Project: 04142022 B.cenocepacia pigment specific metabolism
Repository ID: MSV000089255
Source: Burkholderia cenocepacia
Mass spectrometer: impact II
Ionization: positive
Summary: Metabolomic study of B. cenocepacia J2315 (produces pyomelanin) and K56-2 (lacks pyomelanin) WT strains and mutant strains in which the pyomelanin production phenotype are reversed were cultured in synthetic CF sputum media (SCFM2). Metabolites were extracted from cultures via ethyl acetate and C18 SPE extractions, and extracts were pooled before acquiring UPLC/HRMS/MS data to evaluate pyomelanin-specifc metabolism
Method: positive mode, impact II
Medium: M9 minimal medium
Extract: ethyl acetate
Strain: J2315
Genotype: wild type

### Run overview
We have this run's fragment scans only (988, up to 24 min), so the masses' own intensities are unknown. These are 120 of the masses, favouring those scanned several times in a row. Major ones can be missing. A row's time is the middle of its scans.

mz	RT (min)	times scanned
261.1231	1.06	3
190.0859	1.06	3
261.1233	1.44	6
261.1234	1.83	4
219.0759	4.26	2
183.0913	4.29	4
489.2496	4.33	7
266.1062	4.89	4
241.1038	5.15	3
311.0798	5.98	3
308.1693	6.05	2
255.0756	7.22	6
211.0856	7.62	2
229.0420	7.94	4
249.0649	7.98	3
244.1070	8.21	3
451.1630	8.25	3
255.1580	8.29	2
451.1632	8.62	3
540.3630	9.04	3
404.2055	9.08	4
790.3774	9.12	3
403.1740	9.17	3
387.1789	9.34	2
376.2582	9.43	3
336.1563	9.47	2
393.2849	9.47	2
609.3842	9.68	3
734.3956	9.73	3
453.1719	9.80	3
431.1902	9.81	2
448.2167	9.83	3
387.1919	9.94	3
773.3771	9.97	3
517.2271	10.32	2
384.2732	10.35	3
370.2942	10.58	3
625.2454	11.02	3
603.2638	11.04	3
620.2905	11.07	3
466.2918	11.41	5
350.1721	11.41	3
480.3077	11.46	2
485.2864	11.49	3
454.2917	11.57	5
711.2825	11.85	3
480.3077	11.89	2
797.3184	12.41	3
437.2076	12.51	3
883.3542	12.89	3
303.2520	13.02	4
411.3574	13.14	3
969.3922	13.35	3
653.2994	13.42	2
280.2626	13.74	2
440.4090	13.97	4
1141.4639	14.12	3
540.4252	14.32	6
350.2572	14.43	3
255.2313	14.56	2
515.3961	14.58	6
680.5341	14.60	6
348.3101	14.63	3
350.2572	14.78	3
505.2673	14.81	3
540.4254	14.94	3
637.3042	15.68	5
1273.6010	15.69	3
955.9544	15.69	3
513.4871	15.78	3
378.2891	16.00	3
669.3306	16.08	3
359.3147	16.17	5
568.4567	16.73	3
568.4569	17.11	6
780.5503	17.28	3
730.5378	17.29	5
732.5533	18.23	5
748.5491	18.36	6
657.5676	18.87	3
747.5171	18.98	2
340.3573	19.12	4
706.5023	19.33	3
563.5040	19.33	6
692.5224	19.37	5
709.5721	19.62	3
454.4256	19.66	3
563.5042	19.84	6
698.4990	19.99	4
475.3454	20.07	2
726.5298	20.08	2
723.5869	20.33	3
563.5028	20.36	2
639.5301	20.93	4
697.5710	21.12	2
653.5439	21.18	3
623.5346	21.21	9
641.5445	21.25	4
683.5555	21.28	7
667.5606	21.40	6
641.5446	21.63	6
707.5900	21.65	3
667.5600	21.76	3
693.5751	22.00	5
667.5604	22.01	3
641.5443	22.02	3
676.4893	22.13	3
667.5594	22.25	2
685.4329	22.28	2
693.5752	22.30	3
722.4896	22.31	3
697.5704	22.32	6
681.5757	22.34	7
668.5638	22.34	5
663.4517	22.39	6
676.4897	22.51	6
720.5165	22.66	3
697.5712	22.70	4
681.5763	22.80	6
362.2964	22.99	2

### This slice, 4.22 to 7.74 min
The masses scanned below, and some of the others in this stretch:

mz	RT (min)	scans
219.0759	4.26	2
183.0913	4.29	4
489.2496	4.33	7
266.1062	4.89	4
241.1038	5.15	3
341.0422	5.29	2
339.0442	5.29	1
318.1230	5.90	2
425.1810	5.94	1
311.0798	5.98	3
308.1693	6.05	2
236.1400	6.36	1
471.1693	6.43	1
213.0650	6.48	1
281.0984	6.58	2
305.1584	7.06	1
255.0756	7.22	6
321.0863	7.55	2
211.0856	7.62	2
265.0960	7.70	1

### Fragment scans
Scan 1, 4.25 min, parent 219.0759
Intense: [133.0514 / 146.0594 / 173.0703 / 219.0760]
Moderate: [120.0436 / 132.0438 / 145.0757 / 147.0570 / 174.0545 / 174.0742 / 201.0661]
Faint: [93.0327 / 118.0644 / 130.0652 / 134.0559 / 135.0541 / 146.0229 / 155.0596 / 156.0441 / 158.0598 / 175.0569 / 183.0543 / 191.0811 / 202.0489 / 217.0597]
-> C11H11N2O3+; most likely C11H10N2O3 as [M+H]+. No structure assigned. Estimated probability 0.86.
Candidates for C11H10N2O3 [M+H]+, with the chance of each:
- 3-(5-hydroxy-1H-indol-3-yl)-2-iminopropanoic acid, N=C(Cc1c[nH]c2ccc(O)cc12)C(=O)O, p=7%
- Albuquinone A, CNC1=CC(=O)c2cc(CO)ncc2C1=O, p=4%
- something else, p=89%
Annotated peaks:
- 219.0760 = C11H11N2O3+ (precursor)
- 202.0489 = C11H8NO3+
- 201.0661 = C11H9N2O2+
- 191.0811 = C10H11N2O2+
- 183.0543 = C11H7N2O+
- 174.0545 = C10H8NO2+
- 173.0703 = C10H9N2O+
- 158.0598 = C10H8NO+
- 156.0441 = C10H6NO+
- 155.0596 = C10H7N2+
- 146.0594 = C9H8NO+
- 145.0757 = C9H9N2+
- 133.0514 = C8H7NO+•
- 132.0438 = C8H6NO+
- 130.0652 = C9H8N+
- 120.0436 = C7H6NO+
- 118.0644 = C8H8N+
- 93.0327 = C6H5O+

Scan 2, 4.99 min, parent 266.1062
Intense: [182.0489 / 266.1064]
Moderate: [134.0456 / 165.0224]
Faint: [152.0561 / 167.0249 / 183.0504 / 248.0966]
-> Likely CSc1nc(NCC=C(C)CO)c2[nH]cnc2n1 (C11H15N5OS, [M+H]+). Estimated probability 0.73. Likely class: Imidazopyrimidines.
Candidates for C11H15N5OS [M+H]+, with the chance of each:
- CSc1nc(NCC=C(C)CO)c2[nH]cnc2n1, p=73%
- something else, p=27%
Annotated peaks:
- 266.1064 = C11H16N5OS+ (precursor)
- 248.0966 = C11H14N5S+
- 182.0489 = C6H8N5S+
- 165.0224 = C6H5N4S+
- 134.0456 = C5H4N5+

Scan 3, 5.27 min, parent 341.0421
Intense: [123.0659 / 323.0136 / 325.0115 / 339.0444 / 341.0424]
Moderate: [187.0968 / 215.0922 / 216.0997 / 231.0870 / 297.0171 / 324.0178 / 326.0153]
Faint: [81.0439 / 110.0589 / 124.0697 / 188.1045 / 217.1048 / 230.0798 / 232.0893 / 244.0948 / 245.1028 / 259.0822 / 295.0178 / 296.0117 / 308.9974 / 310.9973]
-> Best ion formula, uncertain: C13H16BrN4O2+. The selected precursor is its M+2 isotope peak. Estimated probability 0.70.

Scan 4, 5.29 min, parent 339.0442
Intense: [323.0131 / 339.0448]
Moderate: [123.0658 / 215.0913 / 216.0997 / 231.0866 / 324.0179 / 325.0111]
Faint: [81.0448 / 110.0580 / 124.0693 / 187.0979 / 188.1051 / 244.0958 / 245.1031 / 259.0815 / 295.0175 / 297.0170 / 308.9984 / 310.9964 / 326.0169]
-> Likely Brodimoprim, COc1cc(Cc2cnc(N)nc2N)cc(OC)c1Br (C13H15BrN4O2, [M+H]+). Estimated probability 0.78. Likely class: Phenol ethers.
Candidates for C13H15BrN4O2 [M+H]+, with the chance of each:
- Brodimoprim, COc1cc(Cc2cnc(N)nc2N)cc(OC)c1Br, p=78%
- COc1cc(Cc2cnc(N)nc2N)cc(Br)c1OC, p=12%
- something else, p=10%
Annotated peaks:
- 339.0448 = C13H16BrN4O2+ (precursor)
- 323.0131 = C12H12BrN4O2+
- 308.9984 = C11H10BrN4O2+
- 295.0175 = C11H12BrN4O+
- 245.1031 = C12H13N4O2+
- 231.0866 = C11H11N4O2+
- 215.0913 = C11H11N4O+
- 187.0979 = C10H11N4+
- 123.0658 = C5H7N4+
- 81.0448 = C4H5N2+

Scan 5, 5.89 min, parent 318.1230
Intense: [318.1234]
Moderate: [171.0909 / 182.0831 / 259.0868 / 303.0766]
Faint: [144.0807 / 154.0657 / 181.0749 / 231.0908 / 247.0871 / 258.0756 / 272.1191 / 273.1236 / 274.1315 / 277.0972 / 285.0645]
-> Probably not a sample metabolite as such: calcium adduct ion, CaC15H22N2O3+. Estimated probability 0.55.

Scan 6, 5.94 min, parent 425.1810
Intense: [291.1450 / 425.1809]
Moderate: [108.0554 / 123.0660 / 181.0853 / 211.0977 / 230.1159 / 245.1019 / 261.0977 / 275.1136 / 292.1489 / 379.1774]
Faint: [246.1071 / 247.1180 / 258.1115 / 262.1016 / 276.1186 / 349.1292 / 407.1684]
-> Best ion formula, uncertain: C22H25N4O5+. Estimated probability 0.55.
Candidates for C22H24N4O5 [M+H]+, with the chance of each:
- COc1cc(Cc2cnc(NC(=O)COc3ccccc3)nc2N)cc(OC)c1OC, p=8%
- COc1ccc(C(=O)COc2c(OC)cc(Cc3cnc(N)nc3N)cc2OC)cc1, p=4%
- something else, p=88%
Annotated peaks:
- 425.1809 = C22H25N4O5+ (precursor)
- 407.1684 = C22H23N4O4+
- 379.1774 = C21H23N4O3+
- 349.1292 = C19H17N4O3+
- 291.1450 = C14H19N4O3+
- 275.1136 = C13H15N4O3+
- 261.0977 = C12H13N4O3+
- 258.1115 = C15H16NO3+
- 247.1180 = C12H15N4O2+
- 245.1019 = C12H13N4O2+
- 230.1159 = C14H16NO2+
- 211.0977 = C12H11N4+
- 181.0853 = C10H13O3+
- 108.0554 = C5H6N3+

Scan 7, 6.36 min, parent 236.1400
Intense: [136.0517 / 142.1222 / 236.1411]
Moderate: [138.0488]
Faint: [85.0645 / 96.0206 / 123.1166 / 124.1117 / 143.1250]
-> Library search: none. Formula candidates: C12H18N3O2+ 0.13.

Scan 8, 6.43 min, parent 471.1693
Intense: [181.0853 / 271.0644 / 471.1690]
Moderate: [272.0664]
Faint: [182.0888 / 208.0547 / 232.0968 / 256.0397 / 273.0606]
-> Best ion formula, uncertain: C23H27N4O5S+. Estimated probability 0.69.
Annotated peaks:
- 471.1690 = C23H27N4O5S+ (precursor)
- 273.0606 = C12H9N4O4+
- 232.0968 = C13H14NO3+
- 181.0853 = C10H13O3+

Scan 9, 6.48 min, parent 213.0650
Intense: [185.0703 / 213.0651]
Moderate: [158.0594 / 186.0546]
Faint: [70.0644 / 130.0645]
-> C12H8N2O2, seen as [M+H]+; assigned to 2-Amino-3H-phenoxazin-3-one, Nc1cc2nc3ccccc3oc-2cc1=O. Estimated probability 0.92. Likely class: Benzoxazines.
Candidates for C12H8N2O2 [M+H]+, with the chance of each:
- 2-Amino-3H-phenoxazin-3-one, Nc1cc2nc3ccccc3oc-2cc1=O, p=92%
- something else, p=8%
Annotated peaks:
- 213.0651 = C12H9N2O2+ (precursor)
- 186.0546 = C11H8NO2+
- 185.0703 = C11H9N2O+
- 158.0594 = C10H8NO+
- 130.0645 = C9H8N+

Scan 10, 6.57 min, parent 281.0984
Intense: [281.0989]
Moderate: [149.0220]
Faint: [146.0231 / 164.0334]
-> Best ion formula, uncertain: C12H18NaO6+. A better scan would help confirm this. Estimated probability 0.67.
Candidates for C12H18O6 [M+Na]+, with the chance of each:
- CC(=O)C1(C)CC2(O)OC(C)(C(C)=O)OC2(C)O1, p=10%
- 4,8,12-trimethyl-1,5,9-trioxacyclododecane-2,6,10-trione, CC1CC(=O)OC(C)CC(=O)OC(C)CC(=O)O1, p=5%
- something else, p=85%
Annotated peaks:
- 281.0989 = C12H18NaO6+ (precursor)
- 149.0220 = C8H5O3+

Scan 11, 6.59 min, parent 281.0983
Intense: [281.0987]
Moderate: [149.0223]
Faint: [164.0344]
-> Best ion formula, uncertain: C12H18NaO6+. A better scan would help confirm this. Estimated probability 0.71.
Candidates for C12H18O6 [M+Na]+, with the chance of each:
- CC(=O)C1(C)CC2(O)OC(C)(C(C)=O)OC2(C)O1, p=10%
- 4,8,12-trimethyl-1,5,9-trioxacyclododecane-2,6,10-trione, CC1CC(=O)OC(C)CC(=O)OC(C)CC(=O)O1, p=5%
- something else, p=85%
Annotated peaks:
- 281.0987 = C12H18NaO6+ (precursor)
- 149.0223 = C8H5O3+

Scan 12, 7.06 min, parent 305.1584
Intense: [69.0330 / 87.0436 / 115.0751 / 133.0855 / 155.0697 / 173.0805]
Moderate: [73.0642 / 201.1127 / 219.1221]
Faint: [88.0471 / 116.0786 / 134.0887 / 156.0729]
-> [M+H]+ of C14H24O7; best candidate, uncertain: CCOC(=O)CC(C)OC(=O)CC(C)OC(=O)CC(C)O. Estimated probability 0.64.
Candidates for C14H24O7 [M+H]+, with the chance of each:
- CCOC(=O)CC(C)OC(=O)CC(C)OC(=O)CC(C)O, p=64%
- something else, p=36%
Annotated peaks:
- 219.1221 = C10H19O5+
- 201.1127 = C10H17O4+
- 173.0805 = C8H13O4+
- 155.0697 = C8H11O3+
- 133.0855 = C6H13O3+
- 115.0751 = C6H11O2+
- 87.0436 = C4H7O2+
- 73.0642 = C4H9O+
- 69.0330 = C4H5O+

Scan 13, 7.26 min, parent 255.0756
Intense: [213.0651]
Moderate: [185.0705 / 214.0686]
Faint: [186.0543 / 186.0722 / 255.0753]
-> [M+H]+ of C14H10N2O3; best candidate, uncertain: N-Acetylquestiomycin A, CC(=O)Nc1cc2nc3ccccc3oc-2cc1=O. Estimated probability 0.51. Likely class: Benzoxazines.
Candidates for C14H10N2O3 [M+H]+, with the chance of each:
- N-Acetylquestiomycin A, CC(=O)Nc1cc2nc3ccccc3oc-2cc1=O, p=51%
- something else, p=49%
Annotated peaks:
- 255.0753 = C14H11N2O3+ (precursor)
- 213.0651 = C12H9N2O2+
- 186.0543 = C11H8NO2+
- 185.0705 = C11H9N2O+

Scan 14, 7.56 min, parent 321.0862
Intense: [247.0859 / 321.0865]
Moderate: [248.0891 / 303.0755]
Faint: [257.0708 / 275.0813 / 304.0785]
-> C18H13N2O4+; most likely C18H12N2O4 as [M+H]+. No structure assigned. Estimated probability 0.73.
Annotated peaks:
- 321.0865 = C18H13N2O4+ (precursor)
- 303.0755 = C18H11N2O3+
- 275.0813 = C17H11N2O2+
- 257.0708 = C17H9N2O+
- 247.0859 = C16H11N2O+

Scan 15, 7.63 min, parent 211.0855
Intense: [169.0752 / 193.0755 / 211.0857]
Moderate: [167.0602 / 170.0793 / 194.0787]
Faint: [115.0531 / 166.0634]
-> Likely 1-acetyl beta carboline, CC(=O)c1nccc2c1[nH]c1ccccc12 (C13H10N2O, [M+H]+). Estimated probability 0.73.
Candidates for C13H10N2O [M+H]+, with the chance of each:
- 1-acetyl beta carboline, CC(=O)c1nccc2c1[nH]c1ccccc12, p=73%
- 1-(3H-benzo[e]benzimidazol-2-yl)ethanone, CC(=O)c1nc2c(ccc3ccccc32)[nH]1, p=5%
- something else, p=22%
Annotated peaks:
- 211.0857 = C13H11N2O+ (precursor)
- 193.0755 = C13H9N2+
- 169.0752 = C11H9N2+
- 167.0602 = C11H7N2+
- 166.0634 = C12H8N+
- 115.0531 = C9H7+

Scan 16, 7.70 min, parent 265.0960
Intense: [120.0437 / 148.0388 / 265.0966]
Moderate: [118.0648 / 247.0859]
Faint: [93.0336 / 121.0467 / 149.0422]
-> C16H13N2O2+; most likely C16H12N2O2 as [M+H]+. No structure assigned. Estimated probability 0.99.
Candidates for C16H12N2O2 [M+H]+, with the chance of each:
- O=C1Nc2ccccc2C(=O)N2c3ccccc3CC12, p=45%
- 2-hydroxy-2-(1H-indol-3-yl)-1H-indol-3-one, O=C1c2ccccc2NC1(O)c1c[nH]c2ccccc12, p=4%
- something else, p=51%
Annotated peaks:
- 265.0966 = C16H13N2O2+ (precursor)
- 247.0859 = C16H11N2O+
- 148.0388 = C8H6NO2+
- 120.0437 = C7H6NO+
- 118.0648 = C8H8N+
- 93.0336 = C6H5O+

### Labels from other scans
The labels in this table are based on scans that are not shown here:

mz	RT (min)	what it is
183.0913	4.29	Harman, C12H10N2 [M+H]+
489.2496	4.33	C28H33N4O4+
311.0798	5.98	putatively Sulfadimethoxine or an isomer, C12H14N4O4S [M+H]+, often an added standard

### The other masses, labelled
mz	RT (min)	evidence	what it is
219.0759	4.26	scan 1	probably C11H10N2O3 [M+H]+
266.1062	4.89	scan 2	likely CSc1nc(NCC=C(C)CO)c2[nH]cnc2n1, C11H15N5OS [M+H]+
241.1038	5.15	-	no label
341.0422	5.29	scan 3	perhaps an isotope peak of C13H16BrN4O2+
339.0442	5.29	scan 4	likely Brodimoprim, C13H15BrN4O2 [M+H]+
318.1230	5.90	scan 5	probably a calcium adduct ion
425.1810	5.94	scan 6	tentatively C22H25N4O5+
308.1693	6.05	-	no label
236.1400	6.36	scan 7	no label
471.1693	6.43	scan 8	tentatively C23H27N4O5S+
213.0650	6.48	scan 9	2-Amino-3H-phenoxazin-3-one, C12H8N2O2 [M+H]+
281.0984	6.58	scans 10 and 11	tentatively C12H18NaO6+
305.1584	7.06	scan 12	tentatively CCOC(=O)CC(C)OC(=O)CC(C)OC(=O)CC(C)O, C14H24O7 [M+H]+, usually a lab contaminant
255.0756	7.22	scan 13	tentatively N-Acetylquestiomycin A, C14H10N2O3 [M+H]+
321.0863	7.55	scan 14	probably C18H12N2O4 [M+H]+
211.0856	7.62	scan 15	likely 1-acetyl beta carboline, C13H10N2O [M+H]+
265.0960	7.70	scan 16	probably C16H12N2O2 [M+H]+